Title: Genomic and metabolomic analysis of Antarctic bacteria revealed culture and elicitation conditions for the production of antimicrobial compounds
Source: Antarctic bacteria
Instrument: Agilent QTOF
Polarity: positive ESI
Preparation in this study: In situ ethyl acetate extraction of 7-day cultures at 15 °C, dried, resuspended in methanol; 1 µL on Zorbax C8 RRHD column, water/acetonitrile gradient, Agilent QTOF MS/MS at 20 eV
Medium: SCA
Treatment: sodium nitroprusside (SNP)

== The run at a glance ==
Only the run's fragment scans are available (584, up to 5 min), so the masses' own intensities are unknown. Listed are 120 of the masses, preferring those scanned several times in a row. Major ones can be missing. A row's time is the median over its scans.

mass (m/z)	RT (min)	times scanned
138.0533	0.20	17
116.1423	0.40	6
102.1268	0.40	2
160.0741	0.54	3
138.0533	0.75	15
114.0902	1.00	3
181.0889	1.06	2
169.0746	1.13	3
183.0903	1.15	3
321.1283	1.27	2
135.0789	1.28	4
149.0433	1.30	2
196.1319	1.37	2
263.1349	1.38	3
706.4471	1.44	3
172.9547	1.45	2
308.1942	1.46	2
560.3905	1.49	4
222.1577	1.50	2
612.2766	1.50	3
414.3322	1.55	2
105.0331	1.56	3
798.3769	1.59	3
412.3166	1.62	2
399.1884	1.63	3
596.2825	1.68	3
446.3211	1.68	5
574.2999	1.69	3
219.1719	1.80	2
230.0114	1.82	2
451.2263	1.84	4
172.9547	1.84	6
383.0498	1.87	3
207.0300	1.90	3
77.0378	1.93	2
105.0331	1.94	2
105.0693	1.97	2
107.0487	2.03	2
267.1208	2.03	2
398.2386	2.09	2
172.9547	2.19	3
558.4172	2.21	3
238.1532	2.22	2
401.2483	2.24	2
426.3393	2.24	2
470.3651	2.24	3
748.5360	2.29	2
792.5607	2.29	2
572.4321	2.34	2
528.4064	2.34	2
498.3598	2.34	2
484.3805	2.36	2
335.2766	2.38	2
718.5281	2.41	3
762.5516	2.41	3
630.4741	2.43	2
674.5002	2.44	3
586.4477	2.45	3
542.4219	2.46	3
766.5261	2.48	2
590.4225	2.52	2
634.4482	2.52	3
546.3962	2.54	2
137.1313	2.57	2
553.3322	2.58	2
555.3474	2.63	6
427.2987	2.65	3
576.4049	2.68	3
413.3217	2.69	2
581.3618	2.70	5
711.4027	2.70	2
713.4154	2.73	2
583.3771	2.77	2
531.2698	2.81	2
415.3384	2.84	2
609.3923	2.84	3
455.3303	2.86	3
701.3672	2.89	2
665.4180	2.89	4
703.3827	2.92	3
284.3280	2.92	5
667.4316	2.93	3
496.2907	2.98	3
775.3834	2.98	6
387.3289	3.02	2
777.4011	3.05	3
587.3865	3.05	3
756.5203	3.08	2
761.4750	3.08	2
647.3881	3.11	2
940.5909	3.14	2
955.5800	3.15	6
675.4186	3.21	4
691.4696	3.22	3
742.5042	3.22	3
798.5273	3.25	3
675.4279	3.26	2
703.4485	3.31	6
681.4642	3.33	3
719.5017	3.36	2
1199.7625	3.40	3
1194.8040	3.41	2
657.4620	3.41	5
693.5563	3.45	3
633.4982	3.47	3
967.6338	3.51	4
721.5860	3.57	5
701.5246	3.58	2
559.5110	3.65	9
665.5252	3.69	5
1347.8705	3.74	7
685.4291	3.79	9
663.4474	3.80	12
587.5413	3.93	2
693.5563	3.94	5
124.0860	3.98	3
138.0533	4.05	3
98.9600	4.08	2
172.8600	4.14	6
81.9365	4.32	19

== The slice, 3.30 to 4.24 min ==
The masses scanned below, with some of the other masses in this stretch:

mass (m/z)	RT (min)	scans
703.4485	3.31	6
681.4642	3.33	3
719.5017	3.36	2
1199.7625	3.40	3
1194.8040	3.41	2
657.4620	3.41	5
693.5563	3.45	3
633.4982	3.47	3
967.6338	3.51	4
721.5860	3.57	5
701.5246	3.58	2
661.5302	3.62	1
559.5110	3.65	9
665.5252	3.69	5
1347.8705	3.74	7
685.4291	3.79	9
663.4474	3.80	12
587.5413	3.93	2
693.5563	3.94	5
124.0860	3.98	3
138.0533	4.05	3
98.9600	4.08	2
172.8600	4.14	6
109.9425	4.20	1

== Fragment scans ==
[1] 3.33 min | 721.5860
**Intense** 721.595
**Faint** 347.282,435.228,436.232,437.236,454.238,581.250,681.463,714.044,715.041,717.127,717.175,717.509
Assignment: Best ion formula, uncertain: C51H77O2+. A better scan would help confirm this.

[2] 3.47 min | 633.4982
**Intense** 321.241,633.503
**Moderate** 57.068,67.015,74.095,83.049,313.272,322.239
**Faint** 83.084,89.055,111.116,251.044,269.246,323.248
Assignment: Fragments with one fitting formula: 111.116 C8H15+, 83.084 C6H11+, 74.095 C4H12N+, 57.068 C4H9+.

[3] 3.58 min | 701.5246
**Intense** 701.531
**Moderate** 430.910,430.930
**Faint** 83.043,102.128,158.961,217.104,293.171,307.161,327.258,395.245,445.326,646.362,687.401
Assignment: Fragments with one fitting formula: 102.128 C6H16N+.

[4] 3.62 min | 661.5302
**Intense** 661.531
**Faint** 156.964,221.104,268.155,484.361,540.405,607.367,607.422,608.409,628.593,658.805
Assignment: Best ion formula, uncertain: C39H74NaO6+. A better scan would help confirm this.

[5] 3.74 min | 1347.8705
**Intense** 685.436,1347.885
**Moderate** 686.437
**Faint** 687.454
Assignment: Composition C84H126NaO8P2+; not identified further. Another ion of the same compound would help confirm this. Much of the strong signal is not assigned to this ion.

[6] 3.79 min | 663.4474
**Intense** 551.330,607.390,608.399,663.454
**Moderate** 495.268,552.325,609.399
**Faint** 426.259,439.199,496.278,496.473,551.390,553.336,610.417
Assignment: [M+H]+, C42H63O4P, CC(C)(C)c1ccc(OP(=O)(Oc2ccc(C(C)(C)C)cc2C(C)(C)C)Oc2ccc(C(C)(C)C)cc2C(C)(C)C)c(C(C)(C)C)c1, Tris(2,4-di-tert-butylphenyl)phosphate [level 2]. Belongs to Organic phosphoric acids and derivatives.
Assigned peaks:
  439.199 = C26H32O4P+
  495.268 = C30H40O4P+
  551.330 = C34H48O4P+
  607.390 = C38H56O4P+ (loss of C4H8)
  609.399 = C38H58O4P+ (loss of C4H6)
  663.454 = C42H64O4P+ (precursor)

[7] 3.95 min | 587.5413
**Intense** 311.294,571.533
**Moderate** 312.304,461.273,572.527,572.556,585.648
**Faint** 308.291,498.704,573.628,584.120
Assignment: Tentatively N-[2-(hexadecanoylamino)ethyl]octadecanamide, CCCCCCCCCCCCCCCCCC(=O)NCCNC(=O)CCCCCCCCCCCCCCC or a related isomer (C36H72N2O2, [M+Na]+). Another ion of the same compound would help confirm this. Estimated probability 0.63.
Assigned peaks:
  311.294 = C20H39O2+

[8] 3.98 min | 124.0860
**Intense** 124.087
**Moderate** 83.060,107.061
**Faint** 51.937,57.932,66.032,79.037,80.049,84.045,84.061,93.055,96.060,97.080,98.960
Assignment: Composition C6H10N3+; not identified further. Estimated probability 0.97.
Assigned peaks:
  66.032 = C4H4N+ (loss of C2H6N2)
  80.049 = C5H6N+ (loss of CH4N2)
  83.060 = C4H7N2+ (loss of C2H3N)
  107.061 = C6H7N2+ (loss of NH3)
  124.087 = C6H10N3+ (precursor)

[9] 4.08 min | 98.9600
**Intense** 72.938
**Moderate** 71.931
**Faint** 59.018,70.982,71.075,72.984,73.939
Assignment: Reads as inorganic or metal-containing ion. Estimated probability 0.80.

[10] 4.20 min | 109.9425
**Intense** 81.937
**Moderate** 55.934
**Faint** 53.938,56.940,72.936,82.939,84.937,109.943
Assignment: Reads as inorganic or metal-containing ion. Estimated probability 0.80.

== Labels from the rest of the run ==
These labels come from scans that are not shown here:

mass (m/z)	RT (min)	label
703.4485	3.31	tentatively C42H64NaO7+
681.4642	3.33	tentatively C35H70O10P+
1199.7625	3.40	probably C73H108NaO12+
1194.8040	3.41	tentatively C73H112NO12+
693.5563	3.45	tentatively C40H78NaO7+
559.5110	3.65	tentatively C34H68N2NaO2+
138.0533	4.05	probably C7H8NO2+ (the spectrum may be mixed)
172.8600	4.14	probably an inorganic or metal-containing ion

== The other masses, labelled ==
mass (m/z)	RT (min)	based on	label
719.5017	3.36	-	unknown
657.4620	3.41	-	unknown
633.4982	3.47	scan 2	unknown
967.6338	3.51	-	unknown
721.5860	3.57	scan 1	tentatively C51H77O2+
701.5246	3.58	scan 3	unknown
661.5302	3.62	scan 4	tentatively C39H74NaO6+
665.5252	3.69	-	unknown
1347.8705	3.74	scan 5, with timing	probably [2M+Na]+ of the molecule that gives 663.4474 (putatively Tris(2,4-di-tert-butylphenyl)phosphate), usually a lab contaminant
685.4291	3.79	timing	probably [M+Na]+ of the molecule that gives 663.4474 (putatively Tris(2,4-di-tert-butylphenyl)phosphate), usually a lab contaminant
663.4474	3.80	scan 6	putatively Tris(2,4-di-tert-butylphenyl)phosphate, C42H63O4P [M+H]+, usually a lab contaminant
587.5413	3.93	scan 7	tentatively N-[2-(hexadecanoylamino)ethyl]octadecanamide or an isomer, C36H72N2O2 [M+Na]+, usually a lab contaminant
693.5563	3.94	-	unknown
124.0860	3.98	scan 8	C6H10N3+
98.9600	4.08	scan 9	probably an inorganic or metal-containing ion
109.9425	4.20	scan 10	probably an inorganic or metal-containing ion

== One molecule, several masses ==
- At 3.80 min, 3 masses probably come from one molecule, putatively Tris(2,4-di-tert-butylphenyl)phosphate (C42H63O4P), usually a lab contaminant: 663.4474 [M+H]+, 685.4291 [M+Na]+ and 1347.8705 [2M+Na]+.